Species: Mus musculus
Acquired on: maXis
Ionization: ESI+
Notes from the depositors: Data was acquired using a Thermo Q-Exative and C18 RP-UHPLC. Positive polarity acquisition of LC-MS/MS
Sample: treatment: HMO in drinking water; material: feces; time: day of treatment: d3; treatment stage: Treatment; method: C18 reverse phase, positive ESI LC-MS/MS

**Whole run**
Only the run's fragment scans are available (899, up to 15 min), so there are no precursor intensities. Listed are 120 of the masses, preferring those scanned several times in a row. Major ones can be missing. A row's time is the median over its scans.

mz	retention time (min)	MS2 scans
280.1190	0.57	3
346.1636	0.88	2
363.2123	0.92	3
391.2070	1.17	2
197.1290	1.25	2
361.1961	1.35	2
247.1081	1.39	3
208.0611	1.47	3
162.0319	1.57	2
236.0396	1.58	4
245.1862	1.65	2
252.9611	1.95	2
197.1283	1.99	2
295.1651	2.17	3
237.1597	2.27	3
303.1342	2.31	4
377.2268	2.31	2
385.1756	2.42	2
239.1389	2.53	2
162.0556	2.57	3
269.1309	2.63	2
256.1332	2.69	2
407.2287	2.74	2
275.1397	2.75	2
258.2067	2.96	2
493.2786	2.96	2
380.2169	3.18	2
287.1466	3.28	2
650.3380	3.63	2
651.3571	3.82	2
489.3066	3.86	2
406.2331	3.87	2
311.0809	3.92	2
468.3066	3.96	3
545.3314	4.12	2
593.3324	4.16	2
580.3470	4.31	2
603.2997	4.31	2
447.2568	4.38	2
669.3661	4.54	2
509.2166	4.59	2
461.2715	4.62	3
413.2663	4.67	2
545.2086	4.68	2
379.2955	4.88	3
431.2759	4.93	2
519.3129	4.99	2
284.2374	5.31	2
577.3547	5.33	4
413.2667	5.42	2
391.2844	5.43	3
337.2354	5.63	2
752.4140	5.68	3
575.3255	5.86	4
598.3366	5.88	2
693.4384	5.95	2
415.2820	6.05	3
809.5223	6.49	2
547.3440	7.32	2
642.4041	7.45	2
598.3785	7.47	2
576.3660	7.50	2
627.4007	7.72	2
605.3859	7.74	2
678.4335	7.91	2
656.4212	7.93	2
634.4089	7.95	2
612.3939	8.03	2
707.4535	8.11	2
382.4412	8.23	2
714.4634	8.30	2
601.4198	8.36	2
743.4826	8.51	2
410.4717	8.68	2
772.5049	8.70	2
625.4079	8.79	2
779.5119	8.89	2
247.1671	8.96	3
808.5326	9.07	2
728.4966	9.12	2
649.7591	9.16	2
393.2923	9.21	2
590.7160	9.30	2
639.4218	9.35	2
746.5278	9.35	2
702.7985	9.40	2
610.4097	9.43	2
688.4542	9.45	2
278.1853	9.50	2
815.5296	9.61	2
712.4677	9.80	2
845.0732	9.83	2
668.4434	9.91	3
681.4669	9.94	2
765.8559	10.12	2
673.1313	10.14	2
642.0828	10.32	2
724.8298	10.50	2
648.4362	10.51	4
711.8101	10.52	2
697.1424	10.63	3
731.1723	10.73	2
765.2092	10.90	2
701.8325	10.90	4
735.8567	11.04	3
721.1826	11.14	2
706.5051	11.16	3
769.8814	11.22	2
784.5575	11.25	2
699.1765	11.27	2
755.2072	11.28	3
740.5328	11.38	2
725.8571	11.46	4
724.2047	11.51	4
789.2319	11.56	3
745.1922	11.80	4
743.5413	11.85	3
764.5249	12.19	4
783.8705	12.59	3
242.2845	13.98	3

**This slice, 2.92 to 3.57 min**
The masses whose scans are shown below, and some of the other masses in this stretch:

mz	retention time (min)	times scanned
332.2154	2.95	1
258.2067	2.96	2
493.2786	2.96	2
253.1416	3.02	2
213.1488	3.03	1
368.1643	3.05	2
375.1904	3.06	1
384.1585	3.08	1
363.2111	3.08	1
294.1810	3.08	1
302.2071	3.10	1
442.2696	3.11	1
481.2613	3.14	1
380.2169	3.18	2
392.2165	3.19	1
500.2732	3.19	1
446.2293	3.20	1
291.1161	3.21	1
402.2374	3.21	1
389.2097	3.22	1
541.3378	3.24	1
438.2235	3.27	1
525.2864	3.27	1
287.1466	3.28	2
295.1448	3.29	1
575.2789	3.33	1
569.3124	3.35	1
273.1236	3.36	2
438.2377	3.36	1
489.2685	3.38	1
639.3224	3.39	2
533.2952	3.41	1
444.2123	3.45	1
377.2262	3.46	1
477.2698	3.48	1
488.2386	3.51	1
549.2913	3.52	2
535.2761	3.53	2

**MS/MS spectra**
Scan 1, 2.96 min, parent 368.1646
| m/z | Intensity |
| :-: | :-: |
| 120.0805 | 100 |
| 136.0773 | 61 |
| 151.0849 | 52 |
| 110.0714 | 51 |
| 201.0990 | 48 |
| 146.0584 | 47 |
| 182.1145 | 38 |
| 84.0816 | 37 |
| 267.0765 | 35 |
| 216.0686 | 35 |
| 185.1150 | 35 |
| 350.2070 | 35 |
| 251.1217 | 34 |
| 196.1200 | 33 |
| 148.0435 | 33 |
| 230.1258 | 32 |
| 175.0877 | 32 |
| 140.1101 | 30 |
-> Small ions: 136.0773 C8H10NO+, 84.0816 C5H10N+. Candidate ion formulas, none certain: C17H26N3O4S+, score 0.12.

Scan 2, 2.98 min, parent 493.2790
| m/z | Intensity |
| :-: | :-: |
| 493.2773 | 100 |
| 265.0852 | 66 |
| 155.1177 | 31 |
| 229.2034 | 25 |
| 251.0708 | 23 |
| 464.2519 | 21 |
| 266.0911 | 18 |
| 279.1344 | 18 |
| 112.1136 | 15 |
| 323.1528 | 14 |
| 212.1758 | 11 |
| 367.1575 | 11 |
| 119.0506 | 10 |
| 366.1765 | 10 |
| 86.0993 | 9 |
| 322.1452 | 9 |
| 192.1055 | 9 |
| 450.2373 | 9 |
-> Small ions: 112.1136 C7H14N+.

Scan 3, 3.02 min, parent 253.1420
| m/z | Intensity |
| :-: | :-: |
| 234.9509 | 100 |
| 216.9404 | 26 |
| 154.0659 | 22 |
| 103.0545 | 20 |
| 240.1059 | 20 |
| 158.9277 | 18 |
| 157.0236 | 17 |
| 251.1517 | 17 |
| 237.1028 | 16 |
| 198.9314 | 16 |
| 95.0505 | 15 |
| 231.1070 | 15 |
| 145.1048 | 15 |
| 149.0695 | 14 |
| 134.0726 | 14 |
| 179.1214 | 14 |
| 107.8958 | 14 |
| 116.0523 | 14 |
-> Small ions: 103.0545 C8H7+.

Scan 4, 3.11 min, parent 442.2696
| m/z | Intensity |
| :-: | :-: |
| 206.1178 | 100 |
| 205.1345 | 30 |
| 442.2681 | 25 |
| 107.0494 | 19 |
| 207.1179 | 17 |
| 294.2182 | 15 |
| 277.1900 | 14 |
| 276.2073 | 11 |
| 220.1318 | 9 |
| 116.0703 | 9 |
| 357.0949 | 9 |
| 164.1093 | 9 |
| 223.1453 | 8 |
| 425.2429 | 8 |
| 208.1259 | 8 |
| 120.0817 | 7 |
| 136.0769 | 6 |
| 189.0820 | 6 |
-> Likely formula C25H35N3O4 ([M+H]+, ion C25H36N3O4+). Estimated probability 0.80. Likely class: Phenols.
Annotated peaks: 442.2681 C25H36N3O4+ (precursor) | 425.2429 C25H33N2O4+ (loss of NH3) | 294.2182 C16H28N3O2+ (loss of C9H8O2) | 277.1900 C16H25N2O2+ (loss of C9H11NO2) | 276.2073 C16H26N3O+ (loss of C9H10O3) | 223.1453 C12H19N2O2+ | 207.1179 C16H15+ | 206.1178 C12H16NO2+ | 205.1345 C12H17N2O+ | 136.0769 C8H10NO+ | 120.0817 C8H10N+ | 116.0703 C5H10NO2+ | 107.0494 C7H7O+
Candidates for C25H35N3O4 [M+H]+, with the chance of each: 0.09 O=C(CCc1ccc(O)cc1)NCCCCNCCCNC(=O)CCc1ccc(O)cc1 (in silico) | 0.08 NCCCCN(CCCNC(=O)CCc1ccc(O)cc1)C(=O)CCc1ccc(O)cc1 (in silico) | 0.83 not listed

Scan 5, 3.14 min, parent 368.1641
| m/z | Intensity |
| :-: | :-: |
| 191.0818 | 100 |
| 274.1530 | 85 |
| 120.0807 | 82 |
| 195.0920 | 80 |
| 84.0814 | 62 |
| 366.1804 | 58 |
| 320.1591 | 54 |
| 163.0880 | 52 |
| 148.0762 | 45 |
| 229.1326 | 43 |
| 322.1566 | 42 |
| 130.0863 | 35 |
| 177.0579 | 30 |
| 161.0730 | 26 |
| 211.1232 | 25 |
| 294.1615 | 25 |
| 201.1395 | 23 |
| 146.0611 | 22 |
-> Small ions: 120.0807 C8H10N+, 84.0814 C5H10N+.

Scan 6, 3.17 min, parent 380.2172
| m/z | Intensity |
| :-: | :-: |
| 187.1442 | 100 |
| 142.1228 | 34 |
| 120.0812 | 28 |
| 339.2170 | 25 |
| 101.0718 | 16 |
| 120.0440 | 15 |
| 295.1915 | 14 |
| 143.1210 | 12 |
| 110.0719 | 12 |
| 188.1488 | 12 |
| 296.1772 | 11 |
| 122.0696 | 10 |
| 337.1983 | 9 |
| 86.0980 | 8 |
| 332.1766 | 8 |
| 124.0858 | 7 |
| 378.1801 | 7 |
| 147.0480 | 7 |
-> Tentatively Thr-Ile-Phe, CCC(C)C(NC(=O)C(N)C(C)O)C(=O)NC(Cc1ccccc1)C(=O)O or a related isomer (C19H29N3O5, [M+H]+). Estimated probability 0.52. Likely class: Polypeptides. This scan alone may not settle the call.
Annotated peaks: 339.2170 C17H29N3O4+• | 296.1772 C18H22N3O+ | 295.1915 C17H27O4+ (loss of C2H3N3O) | 187.1442 C9H19N2O2+ (loss of C10H11NO3) | 142.1228 C8H16NO+ | 120.0812 C8H10N+ | 120.0440 C7H6NO+ | 110.0719 C5H8N3+ | 101.0718 C4H9N2O+
Candidates for C19H29N3O5 [M+H]+, with the chance of each: 0.07 Thr-Ile-Phe, CCC(C)C(NC(=O)C(N)C(C)O)C(=O)NC(Cc1ccccc1)C(=O)O | 0.04 Ile-Thr-Phe, CCC(C)C(N)C(=O)NC(C(=O)NC(Cc1ccccc1)C(=O)O)C(C)O | 0.04 Leu-Thr-Phe, CC(C)CC(N)C(=O)NC(C(=O)NC(Cc1ccccc1)C(=O)O)C(C)O | 0.03 Thr-Leu-Phe, CC(C)CC(NC(=O)C(N)C(C)O)C(=O)NC(Cc1ccccc1)C(=O)O | 0.82 not listed

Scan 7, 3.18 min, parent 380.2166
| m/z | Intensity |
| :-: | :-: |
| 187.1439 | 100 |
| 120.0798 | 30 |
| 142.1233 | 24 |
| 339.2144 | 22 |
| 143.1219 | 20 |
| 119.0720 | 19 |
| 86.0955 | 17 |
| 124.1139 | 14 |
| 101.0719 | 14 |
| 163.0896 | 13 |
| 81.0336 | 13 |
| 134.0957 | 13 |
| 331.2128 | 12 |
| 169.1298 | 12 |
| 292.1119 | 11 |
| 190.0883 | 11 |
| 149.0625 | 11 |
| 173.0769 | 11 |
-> Tentatively Thr-Ile-Phe, CCC(C)C(NC(=O)C(N)C(C)O)C(=O)NC(Cc1ccccc1)C(=O)O or a related isomer (C19H29N3O5, [M+H]+). Estimated probability 0.52. Likely class: Polypeptides. This scan alone may not settle the call.
Annotated peaks: 339.2144 C17H29N3O4+• | 187.1439 C9H19N2O2+ (loss of C10H11NO3) | 142.1233 C8H16NO+ | 134.0957 C9H12N+ | 101.0719 C4H9N2O+ | 86.0955 C5H12N+ | 81.0336 C5H5O+
Candidates for C19H29N3O5 [M+H]+, with the chance of each: 0.07 Thr-Ile-Phe, CCC(C)C(NC(=O)C(N)C(C)O)C(=O)NC(Cc1ccccc1)C(=O)O | 0.04 Ile-Thr-Phe, CCC(C)C(N)C(=O)NC(C(=O)NC(Cc1ccccc1)C(=O)O)C(C)O | 0.04 Leu-Thr-Phe, CC(C)CC(N)C(=O)NC(C(=O)NC(Cc1ccccc1)C(=O)O)C(C)O | 0.03 Thr-Leu-Phe, CC(C)CC(NC(=O)C(N)C(C)O)C(=O)NC(Cc1ccccc1)C(=O)O | 0.82 not listed

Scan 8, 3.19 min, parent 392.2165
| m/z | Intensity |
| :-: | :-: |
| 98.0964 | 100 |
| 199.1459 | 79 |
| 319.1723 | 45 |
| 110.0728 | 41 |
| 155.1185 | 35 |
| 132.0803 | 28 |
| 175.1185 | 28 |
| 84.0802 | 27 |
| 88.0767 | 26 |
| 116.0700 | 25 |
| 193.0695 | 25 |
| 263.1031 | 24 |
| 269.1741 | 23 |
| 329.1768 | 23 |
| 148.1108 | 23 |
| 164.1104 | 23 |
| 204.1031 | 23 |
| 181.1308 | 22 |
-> Tentative composition C20H30N3O5+. This scan alone may not settle the call. Estimated probability 0.75.
Annotated peaks: 263.1031 C13H15N2O4+ (loss of C7H15NO) | 204.1031 C12H14NO2+ (loss of C8H16N2O3) | 199.1459 C10H19N2O2+ (loss of C10H11NO3) | 155.1185 C8H15N2O+ | 132.0803 C9H10N+ | 116.0700 C5H10NO2+ | 98.0964 C6H12N+ | 88.0767 C4H10NO+ | 84.0802 C5H10N+

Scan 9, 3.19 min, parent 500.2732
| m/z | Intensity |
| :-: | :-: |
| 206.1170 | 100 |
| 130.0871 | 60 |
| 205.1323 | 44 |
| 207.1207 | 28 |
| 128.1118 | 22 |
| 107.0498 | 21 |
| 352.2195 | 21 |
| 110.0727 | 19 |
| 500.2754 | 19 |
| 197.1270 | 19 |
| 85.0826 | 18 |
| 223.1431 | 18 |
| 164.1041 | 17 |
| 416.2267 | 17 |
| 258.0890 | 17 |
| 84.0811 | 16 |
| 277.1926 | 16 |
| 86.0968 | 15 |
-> Tentative composition C27H38N3O6+. This scan alone may not settle the call. Estimated probability 0.71.
Annotated peaks: 500.2754 C27H38N3O6+ (precursor) | 277.1926 C16H25N2O2+ | 258.0890 C13H12N3O3+ | 223.1431 C12H19N2O2+ | 206.1170 C12H16NO2+ | 164.1041 C5H14N3O3+ | 130.0871 C6H12NO2+ | 107.0498 C7H7O+ | 86.0968 C5H12N+ | 84.0811 C5H10N+

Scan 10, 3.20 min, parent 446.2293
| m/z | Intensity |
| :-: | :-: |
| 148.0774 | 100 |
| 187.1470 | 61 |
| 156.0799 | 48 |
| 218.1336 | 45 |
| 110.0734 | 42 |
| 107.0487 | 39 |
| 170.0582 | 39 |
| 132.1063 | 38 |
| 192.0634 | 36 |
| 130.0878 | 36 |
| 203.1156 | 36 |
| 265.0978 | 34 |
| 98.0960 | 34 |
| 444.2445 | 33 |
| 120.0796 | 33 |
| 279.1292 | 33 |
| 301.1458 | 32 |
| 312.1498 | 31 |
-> Small ions: 130.0878 C6H12NO2+, 98.0960 C6H12N+.

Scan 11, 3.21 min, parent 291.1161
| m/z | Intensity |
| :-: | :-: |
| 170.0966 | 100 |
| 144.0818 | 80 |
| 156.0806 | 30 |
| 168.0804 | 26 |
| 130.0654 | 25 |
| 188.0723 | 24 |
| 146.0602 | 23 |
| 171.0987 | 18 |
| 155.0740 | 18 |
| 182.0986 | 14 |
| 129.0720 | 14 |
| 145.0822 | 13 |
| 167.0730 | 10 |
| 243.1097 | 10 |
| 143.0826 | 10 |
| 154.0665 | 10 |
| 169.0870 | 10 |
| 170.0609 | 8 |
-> Likely formula C15H18N2O2S ([M+H]+, ion C15H19N2O2S+). Estimated probability 0.86.
Annotated peaks: 188.0723 C11H10NO2+ (loss of C4H9NS) | 170.0966 C12H12N+ (loss of C3H7NO2S) | 170.0609 C11H8NO+ (loss of C4H11NOS) | 168.0804 C12H10N+ (loss of C3H9NO2S) | 167.0730 C12H9N+• | 156.0806 C11H10N+ (loss of C4H9NO2S) | 155.0740 C11H9N+• | 154.0665 C11H8N+ (loss of C4H11NO2S) | 146.0602 C9H8NO+ (loss of C6H11NOS) | 144.0818 C10H10N+ (loss of C5H9NO2S) | 143.0826 C6H11N2O2+ (loss of C9H8S) | 130.0654 C9H8N+ (loss of C6H11NO2S)
Candidates for C15H18N2O2S [M+H]+, with the chance of each: 0.18 CSCCC1NC(C(=O)O)Cc2c1[nH]c1ccccc21 (in silico) | 0.82 not listed

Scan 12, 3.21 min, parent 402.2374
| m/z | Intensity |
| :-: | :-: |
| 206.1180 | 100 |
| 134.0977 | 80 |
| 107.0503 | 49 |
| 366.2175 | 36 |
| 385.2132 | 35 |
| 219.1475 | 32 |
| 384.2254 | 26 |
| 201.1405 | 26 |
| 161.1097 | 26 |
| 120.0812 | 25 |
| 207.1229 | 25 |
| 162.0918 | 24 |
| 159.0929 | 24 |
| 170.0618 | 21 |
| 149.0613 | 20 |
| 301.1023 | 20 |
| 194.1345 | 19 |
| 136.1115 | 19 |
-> Tentative composition C22H32N3O4+. Estimated probability 0.66.
Annotated peaks: 385.2132 C22H29N2O4+ (loss of NH3) | 366.2175 C22H28N3O2+ (loss of 2 H2O) | 206.1180 C12H16NO2+ (loss of C10H16N2O2) | 201.1405 C13H17N2+ | 170.0618 C11H8NO+ | 162.0918 C10H12NO+ | 159.0929 C10H11N2+ | 149.0613 C9H9O2+ | 136.1115 C9H14N+ | 134.0977 C9H12N+ | 120.0812 C8H10N+ | 107.0503 C7H7O+

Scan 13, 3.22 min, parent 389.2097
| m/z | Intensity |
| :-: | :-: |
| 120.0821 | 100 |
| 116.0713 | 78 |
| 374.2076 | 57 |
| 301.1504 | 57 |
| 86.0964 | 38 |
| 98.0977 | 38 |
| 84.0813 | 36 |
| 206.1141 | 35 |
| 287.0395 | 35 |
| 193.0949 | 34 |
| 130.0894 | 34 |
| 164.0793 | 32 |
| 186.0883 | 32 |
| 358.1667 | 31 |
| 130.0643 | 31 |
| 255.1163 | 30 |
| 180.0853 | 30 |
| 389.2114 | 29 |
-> Precursor loses CH5N to 358.1667. Small ions: 120.0821 C8H10N+, 116.0713 C5H10NO2+, 98.0977 C6H12N+, 86.0964 C5H12N+, 84.0813 C5H10N+.

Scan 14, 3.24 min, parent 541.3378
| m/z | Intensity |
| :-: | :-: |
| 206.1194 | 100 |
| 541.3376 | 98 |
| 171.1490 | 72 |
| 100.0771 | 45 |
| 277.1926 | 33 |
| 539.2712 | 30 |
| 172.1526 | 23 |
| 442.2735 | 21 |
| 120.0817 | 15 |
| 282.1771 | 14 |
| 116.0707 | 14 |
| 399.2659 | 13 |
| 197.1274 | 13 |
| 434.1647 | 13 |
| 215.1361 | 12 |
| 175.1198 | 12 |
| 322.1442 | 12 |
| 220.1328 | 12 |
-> Small ions: 120.0817 C8H10N+, 116.0707 C5H10NO2+, 100.0771 C5H10NO+.

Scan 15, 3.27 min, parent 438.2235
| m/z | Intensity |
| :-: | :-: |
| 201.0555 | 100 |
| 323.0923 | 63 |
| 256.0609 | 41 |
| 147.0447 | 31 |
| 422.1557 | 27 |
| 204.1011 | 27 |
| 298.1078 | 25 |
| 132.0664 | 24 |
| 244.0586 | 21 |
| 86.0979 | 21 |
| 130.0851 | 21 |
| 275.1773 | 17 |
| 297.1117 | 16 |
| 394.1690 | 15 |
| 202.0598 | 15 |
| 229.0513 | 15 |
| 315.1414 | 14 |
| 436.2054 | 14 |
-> Small ions: 132.0664 C5H10NO3+, 86.0979 C5H12N+.

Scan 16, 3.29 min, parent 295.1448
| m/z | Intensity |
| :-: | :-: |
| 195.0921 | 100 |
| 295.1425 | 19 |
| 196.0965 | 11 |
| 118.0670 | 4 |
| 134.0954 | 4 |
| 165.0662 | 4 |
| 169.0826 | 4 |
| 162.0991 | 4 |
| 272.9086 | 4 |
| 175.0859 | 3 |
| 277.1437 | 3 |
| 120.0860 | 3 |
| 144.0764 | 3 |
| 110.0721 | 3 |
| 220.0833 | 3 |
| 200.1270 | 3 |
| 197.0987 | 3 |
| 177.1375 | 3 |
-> Tentative composition C18H19N2O2+. Estimated probability 0.55.
Annotated peaks: 295.1425 C18H19N2O2+ (precursor) | 195.0921 C13H11N2+ (loss of C5H8O2)

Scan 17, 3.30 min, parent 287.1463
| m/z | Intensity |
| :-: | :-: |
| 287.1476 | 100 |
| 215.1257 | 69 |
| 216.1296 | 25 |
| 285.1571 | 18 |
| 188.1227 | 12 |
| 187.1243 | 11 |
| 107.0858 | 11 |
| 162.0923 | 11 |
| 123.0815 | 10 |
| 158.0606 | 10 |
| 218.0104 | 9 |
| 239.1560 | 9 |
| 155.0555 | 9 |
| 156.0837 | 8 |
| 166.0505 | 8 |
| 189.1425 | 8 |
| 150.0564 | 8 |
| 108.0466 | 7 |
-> The ion is C12H24NaO6+. This scan alone may not settle the call.

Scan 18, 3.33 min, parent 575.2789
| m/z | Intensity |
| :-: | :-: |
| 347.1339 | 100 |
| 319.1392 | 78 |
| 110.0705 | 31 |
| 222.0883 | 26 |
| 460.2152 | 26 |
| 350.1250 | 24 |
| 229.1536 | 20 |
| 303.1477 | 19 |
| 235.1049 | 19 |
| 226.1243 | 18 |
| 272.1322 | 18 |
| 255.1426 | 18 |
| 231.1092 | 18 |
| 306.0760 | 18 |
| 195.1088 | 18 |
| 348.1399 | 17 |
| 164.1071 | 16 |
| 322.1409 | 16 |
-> Not annotated.

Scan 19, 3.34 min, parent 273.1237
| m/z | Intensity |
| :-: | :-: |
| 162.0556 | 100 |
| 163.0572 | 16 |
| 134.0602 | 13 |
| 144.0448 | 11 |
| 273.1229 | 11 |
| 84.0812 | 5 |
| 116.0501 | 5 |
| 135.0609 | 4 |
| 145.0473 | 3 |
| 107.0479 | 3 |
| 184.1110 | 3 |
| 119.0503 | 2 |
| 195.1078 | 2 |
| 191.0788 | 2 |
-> Likely formula C15H16N2O3 ([M+H]+, ion C15H17N2O3+). This scan alone may not settle the call. Estimated probability 0.75.
Annotated peaks: 273.1229 C15H17N2O3+ (precursor) | 162.0556 C9H8NO2+ (loss of C6H9NO) | 144.0448 C9H6NO+ (loss of C6H11NO2) | 134.0602 C8H8NO+ (loss of C7H9NO2) | 116.0501 C8H6N+ (loss of C7H11NO3) | 84.0812 C5H10N+ (loss of C10H7NO3)

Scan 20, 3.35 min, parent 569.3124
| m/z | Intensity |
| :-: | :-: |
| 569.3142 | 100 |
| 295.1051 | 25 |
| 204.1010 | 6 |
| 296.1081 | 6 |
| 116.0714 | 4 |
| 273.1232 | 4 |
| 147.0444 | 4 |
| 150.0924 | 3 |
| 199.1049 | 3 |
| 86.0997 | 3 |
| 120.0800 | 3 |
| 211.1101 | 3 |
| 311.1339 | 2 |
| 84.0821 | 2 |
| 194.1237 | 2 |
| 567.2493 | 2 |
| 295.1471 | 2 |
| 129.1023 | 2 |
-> Small ions: 150.0924 C9H12NO+, 116.0714 C5H10NO2+, 84.0821 C5H10N+.

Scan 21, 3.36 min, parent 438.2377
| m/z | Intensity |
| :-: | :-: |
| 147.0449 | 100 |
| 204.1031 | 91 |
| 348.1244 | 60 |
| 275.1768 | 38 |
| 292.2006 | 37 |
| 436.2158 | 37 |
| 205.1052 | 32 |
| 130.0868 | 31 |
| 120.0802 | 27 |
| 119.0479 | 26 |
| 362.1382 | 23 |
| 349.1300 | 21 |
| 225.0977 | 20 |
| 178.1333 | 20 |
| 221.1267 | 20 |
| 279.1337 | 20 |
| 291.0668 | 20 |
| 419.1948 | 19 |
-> Likely Dicoumaroyl Spermidine, O=C(C=Cc1ccc(O)cc1)NCCCCNCCCNC(=O)C=Cc1ccc(O)cc1 (C25H31N3O4, [M+H]+). Estimated probability 0.82.
Annotated peaks: 292.2006 C16H26N3O2+ (loss of C9H6O2) | 279.1337 C14H19N2O4+ (loss of C11H13N) | 275.1768 C16H23N2O2+ (loss of C9H9NO2) | 204.1031 C12H14NO2+ (piece *CCCNC(=O)C=Cc1ccc(O)cc1) | 178.1333 C10H16N3+ | 147.0449 C9H7O2+ coumaroyl acylium | 130.0868 C6H12NO2+ | 120.0802 C8H10N+ | 119.0479 C6H5N3+•
Candidates for C25H31N3O4 [M+H]+, with the chance of each: 0.82 Dicoumaroyl Spermidine, O=C(C=Cc1ccc(O)cc1)NCCCCNCCCNC(=O)C=Cc1ccc(O)cc1 | 0.18 not listed

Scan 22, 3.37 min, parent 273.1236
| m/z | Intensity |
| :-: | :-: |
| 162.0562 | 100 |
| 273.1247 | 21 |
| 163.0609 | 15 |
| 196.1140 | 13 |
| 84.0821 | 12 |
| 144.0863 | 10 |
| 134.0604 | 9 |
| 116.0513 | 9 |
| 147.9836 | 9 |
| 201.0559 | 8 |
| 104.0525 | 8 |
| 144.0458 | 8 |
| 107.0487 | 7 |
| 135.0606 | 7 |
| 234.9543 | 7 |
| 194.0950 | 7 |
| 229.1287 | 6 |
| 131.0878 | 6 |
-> Likely formula C15H16N2O3 ([M+H]+, ion C15H17N2O3+). Estimated probability 0.80.
Annotated peaks: 273.1247 C15H17N2O3+ (precursor) | 201.0559 C12H9O3+ (loss of C3H8N2) | 196.1140 C14H14N+ (loss of CH3NO3) | 162.0562 C9H8NO2+ (loss of C6H9NO) | 144.0458 C9H6NO+ (loss of C6H11NO2) | 134.0604 C8H8NO+ (loss of C7H9NO2) | 107.0487 C7H7O+ (loss of C8H10N2O2) | 84.0821 C5H10N+ (loss of C10H7NO3)

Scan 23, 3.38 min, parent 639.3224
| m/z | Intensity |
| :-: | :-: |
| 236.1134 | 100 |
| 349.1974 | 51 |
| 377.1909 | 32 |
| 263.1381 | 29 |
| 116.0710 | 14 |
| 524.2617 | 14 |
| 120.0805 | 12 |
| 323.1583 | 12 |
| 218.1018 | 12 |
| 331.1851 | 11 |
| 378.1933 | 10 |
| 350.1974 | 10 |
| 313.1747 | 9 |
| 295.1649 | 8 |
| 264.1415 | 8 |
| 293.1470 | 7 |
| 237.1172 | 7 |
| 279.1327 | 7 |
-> Likely formula C30H46N4O11 ([M+H]+, ion C30H47N4O11+). Estimated probability 0.87. Likely class: Carboxylic acids and derivatives.
Annotated peaks: 524.2617 C25H38N3O9+ (loss of C5H9NO2) | 350.1974 C19H28NO5+ | 323.1583 C11H23N4O7+ | 295.1649 C15H23N2O4+ | 293.1470 C10H21N4O6+ | 263.1381 C14H19N2O3+ | 236.1134 C9H18NO6+ | 120.0805 C8H10N+ | 116.0710 C5H10NO2+
Candidates for C30H46N4O11 [M+H]+, with the chance of each: 0.09 CC(C)CC(NC(=O)C(NCC(=O)C(O)C(O)C(O)CO)C(C)O)C(=O)NC(Cc1ccccc1)C(=O)N1CCCC1C(=O)O (in silico) | 0.09 CCC(C)C(NC(=O)C(NCC(=O)C(O)C(O)C(O)CO)C(C)O)C(=O)NC(Cc1ccccc1)C(=O)N1CCCC1C(=O)O (in silico) | 0.82 not listed

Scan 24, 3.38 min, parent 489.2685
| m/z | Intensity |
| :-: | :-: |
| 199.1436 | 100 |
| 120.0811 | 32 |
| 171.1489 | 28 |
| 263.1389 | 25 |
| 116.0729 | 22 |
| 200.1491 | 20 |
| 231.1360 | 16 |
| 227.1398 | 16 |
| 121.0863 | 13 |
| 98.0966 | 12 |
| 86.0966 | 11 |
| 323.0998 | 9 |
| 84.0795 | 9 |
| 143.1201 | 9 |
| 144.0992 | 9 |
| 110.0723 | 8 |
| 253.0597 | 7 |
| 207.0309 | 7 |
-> Tentative composition C25H37N4O6+. This scan alone may not settle the call. Estimated probability 0.67.
Annotated peaks: 323.0998 C13H15N4O6+ (loss of C12H22) | 263.1389 C14H19N2O3+ | 253.0597 C14H9N2O3+ | 231.1360 C10H19N2O4+ | 227.1398 C11H19N2O3+ | 199.1436 C10H19N2O2+ | 171.1489 C9H19N2O+ | 120.0811 C8H10N+ | 110.0723 C5H8N3+ | 98.0966 C6H12N+ | 86.0966 C5H12N+

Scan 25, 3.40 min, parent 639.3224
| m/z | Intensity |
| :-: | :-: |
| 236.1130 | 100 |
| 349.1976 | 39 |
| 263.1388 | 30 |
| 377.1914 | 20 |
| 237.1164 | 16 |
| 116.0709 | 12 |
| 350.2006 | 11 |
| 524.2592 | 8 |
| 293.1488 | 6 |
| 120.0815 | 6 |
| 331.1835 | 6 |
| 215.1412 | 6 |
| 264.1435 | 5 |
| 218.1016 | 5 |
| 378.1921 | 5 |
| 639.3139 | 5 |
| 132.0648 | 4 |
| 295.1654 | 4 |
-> Likely formula C30H46N4O11 ([M+H]+, ion C30H47N4O11+). Estimated probability 0.87. Likely class: Carboxylic acids and derivatives.
Annotated peaks: 524.2592 C25H38N3O9+ (loss of C5H9NO2) | 295.1654 C15H23N2O4+ | 293.1488 C15H21N2O4+ | 263.1388 C14H19N2O3+ | 236.1130 C9H18NO6+ | 215.1412 C10H19N2O3+ | 120.0815 C8H10N+ | 116.0709 C5H10NO2+
Candidates for C30H46N4O11 [M+H]+, with the chance of each: 0.09 CC(C)CC(NC(=O)C(NCC(=O)C(O)C(O)C(O)CO)C(C)O)C(=O)NC(Cc1ccccc1)C(=O)N1CCCC1C(=O)O (in silico) | 0.09 CCC(C)C(NC(=O)C(NCC(=O)C(O)C(O)C(O)CO)C(C)O)C(=O)NC(Cc1ccccc1)C(=O)N1CCCC1C(=O)O (in silico) | 0.82 not listed

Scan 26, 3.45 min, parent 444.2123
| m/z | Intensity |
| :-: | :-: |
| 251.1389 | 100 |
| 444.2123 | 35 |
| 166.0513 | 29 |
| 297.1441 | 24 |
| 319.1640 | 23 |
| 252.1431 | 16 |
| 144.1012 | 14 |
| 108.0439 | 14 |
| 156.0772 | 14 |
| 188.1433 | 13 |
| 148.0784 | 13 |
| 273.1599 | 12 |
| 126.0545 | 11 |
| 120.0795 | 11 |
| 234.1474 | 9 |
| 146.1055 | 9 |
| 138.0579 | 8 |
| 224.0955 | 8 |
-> Likely formula C23H29N3O6 ([M+H]+, ion C23H30N3O6+). Estimated probability 0.85. Likely class: Carboxylic acids and derivatives. This scan alone may not settle the call.
Annotated peaks: 444.2123 C23H30N3O6+ (precursor) | 319.1640 C17H23N2O4+ (loss of C6H7NO2) | 297.1441 C14H21N2O5+ (loss of C9H9NO) | 273.1599 C16H21N2O2+ (loss of C7H9NO4) | 251.1389 C13H19N2O3+ (loss of C10H11NO3) | 188.1433 C13H18N+ | 166.0513 C8H8NO3+ | 156.0772 C6H10N3O2+ | 144.1012 C7H14NO2+ | 126.0545 C6H8NO2+ | 108.0439 C6H6NO+

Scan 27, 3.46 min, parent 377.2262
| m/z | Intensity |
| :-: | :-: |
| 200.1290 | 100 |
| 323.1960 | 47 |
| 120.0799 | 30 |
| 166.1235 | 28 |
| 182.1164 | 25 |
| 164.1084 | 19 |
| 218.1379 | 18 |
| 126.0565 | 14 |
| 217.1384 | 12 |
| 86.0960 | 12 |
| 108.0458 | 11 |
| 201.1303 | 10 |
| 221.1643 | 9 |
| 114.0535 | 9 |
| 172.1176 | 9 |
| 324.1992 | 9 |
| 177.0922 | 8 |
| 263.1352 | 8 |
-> Likely formula C17H32N2O7 ([M+H]+, ion C17H33N2O7+). Estimated probability 0.77.
Annotated peaks: 323.1960 C17H27N2O4+ (loss of 3 H2O) | 218.1379 C10H20NO4+ (loss of C7H13NO3) | 200.1290 C10H18NO3+ (loss of C7H15NO4) | 177.0922 C11H13O2+ | 166.1235 C10H16NO+ | 164.1084 C10H14NO+ | 126.0565 C6H8NO2+ | 120.0799 C8H10N+ | 108.0458 C6H6NO+ | 86.0960 C5H12N+

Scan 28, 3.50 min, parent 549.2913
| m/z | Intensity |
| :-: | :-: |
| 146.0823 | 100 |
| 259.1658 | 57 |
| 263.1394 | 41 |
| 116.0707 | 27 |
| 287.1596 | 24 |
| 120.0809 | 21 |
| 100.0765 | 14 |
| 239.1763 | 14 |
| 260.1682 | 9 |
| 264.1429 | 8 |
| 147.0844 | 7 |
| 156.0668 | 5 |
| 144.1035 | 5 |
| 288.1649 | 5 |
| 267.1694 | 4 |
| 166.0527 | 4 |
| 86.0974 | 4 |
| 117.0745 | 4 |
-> Tentative composition C27H41N4O8+. Estimated probability 0.63.
Annotated peaks: 287.1596 C13H23N2O5+ | 267.1694 C14H23N2O3+ | 263.1394 C14H19N2O3+ | 259.1658 C12H23N2O4+ | 239.1763 C13H23N2O2+ | 156.0668 C7H10NO3+ | 146.0823 C6H12NO3+ | 144.1035 C7H14NO2+ | 120.0809 C8H10N+ | 116.0707 C5H10NO2+ | 100.0765 C5H10NO+

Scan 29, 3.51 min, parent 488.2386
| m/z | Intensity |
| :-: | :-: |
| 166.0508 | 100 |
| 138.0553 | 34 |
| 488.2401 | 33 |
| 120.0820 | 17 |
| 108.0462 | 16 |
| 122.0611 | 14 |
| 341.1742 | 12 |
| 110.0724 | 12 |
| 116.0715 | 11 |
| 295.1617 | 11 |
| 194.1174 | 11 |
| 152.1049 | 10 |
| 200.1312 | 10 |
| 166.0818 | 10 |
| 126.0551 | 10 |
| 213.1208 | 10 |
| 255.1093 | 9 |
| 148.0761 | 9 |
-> Small ions: 122.0611 C7H8NO+, 120.0820 C8H10N+, 116.0715 C5H10NO2+.

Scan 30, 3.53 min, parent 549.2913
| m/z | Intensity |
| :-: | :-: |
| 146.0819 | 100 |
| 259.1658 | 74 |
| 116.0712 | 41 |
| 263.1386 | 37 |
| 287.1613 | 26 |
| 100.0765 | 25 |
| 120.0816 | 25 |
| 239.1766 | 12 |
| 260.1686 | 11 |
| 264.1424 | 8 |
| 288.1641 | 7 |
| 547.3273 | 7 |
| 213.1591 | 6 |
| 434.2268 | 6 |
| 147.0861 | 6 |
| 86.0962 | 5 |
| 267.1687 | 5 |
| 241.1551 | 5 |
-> Tentative composition C27H41N4O8+. Estimated probability 0.63.
Annotated peaks: 434.2268 C22H32N3O6+ (loss of C5H9NO2) | 287.1613 C13H23N2O5+ | 263.1386 C14H19N2O3+ | 259.1658 C12H23N2O4+ | 241.1551 C12H21N2O3+ | 239.1766 C13H23N2O2+ | 213.1591 C11H21N2O2+ | 146.0819 C6H12NO3+ | 120.0816 C8H10N+ | 116.0712 C5H10NO2+ | 100.0765 C5H10NO+ | 86.0962 C5H12N+

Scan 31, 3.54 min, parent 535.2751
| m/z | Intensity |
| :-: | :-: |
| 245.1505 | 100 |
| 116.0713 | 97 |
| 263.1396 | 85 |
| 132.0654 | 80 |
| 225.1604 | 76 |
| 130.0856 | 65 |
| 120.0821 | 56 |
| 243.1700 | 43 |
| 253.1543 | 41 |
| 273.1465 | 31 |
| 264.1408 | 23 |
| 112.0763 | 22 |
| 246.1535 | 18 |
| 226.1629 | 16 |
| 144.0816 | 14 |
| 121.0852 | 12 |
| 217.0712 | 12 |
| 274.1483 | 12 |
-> Likely formula C26H38N4O8 ([M+H]+, ion C26H39N4O8+). Estimated probability 0.89. Likely class: Polypeptides.
Annotated peaks: 273.1465 C12H21N2O5+ | 263.1396 C14H19N2O3+ | 253.1543 C13H21N2O3+ | 245.1505 C11H21N2O4+ | 243.1700 C12H23N2O3+ | 225.1604 C12H21N2O2+ | 144.0816 C10H10N+ | 132.0654 C5H10NO3+ | 120.0821 C8H10N+ | 116.0713 C5H10NO2+ | 112.0763 C6H10NO+

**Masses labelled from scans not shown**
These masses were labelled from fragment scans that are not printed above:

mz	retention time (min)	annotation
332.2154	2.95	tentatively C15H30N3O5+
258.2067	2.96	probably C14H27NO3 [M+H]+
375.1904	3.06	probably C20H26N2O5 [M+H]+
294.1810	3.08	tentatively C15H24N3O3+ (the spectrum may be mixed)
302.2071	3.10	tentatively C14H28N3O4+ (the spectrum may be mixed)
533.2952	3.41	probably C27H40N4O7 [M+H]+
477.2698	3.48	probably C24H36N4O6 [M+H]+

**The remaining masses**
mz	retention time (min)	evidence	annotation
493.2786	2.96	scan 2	unknown
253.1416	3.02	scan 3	unknown
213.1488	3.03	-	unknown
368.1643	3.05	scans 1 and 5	unknown
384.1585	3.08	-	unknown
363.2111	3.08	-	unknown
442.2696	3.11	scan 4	probably C25H35N3O4 [M+H]+
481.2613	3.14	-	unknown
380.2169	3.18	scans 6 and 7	tentatively Thr-Ile-Phe or an isomer, C19H29N3O5 [M+H]+
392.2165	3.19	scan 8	tentatively C20H30N3O5+
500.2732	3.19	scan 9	tentatively C27H38N3O6+
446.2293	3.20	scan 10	unknown
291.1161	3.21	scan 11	probably C15H18N2O2S [M+H]+
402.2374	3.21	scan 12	tentatively C22H32N3O4+
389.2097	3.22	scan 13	unknown
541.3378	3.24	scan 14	unknown
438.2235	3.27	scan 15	unknown
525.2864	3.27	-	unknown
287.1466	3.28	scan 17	probably C12H24NaO6+
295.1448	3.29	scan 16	tentatively C18H19N2O2+
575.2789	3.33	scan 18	unknown
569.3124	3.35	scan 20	unknown
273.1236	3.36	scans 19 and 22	probably C15H16N2O3 [M+H]+
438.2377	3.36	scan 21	likely Dicoumaroyl Spermidine, C25H31N3O4 [M+H]+
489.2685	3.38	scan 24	tentatively C25H37N4O6+
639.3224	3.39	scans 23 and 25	probably C30H46N4O11 [M+H]+
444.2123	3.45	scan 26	probably C23H29N3O6 [M+H]+
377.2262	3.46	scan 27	probably C17H32N2O7 [M+H]+
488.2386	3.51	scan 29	unknown
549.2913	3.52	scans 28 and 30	tentatively C27H41N4O8+
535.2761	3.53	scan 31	probably C26H38N4O8 [M+H]+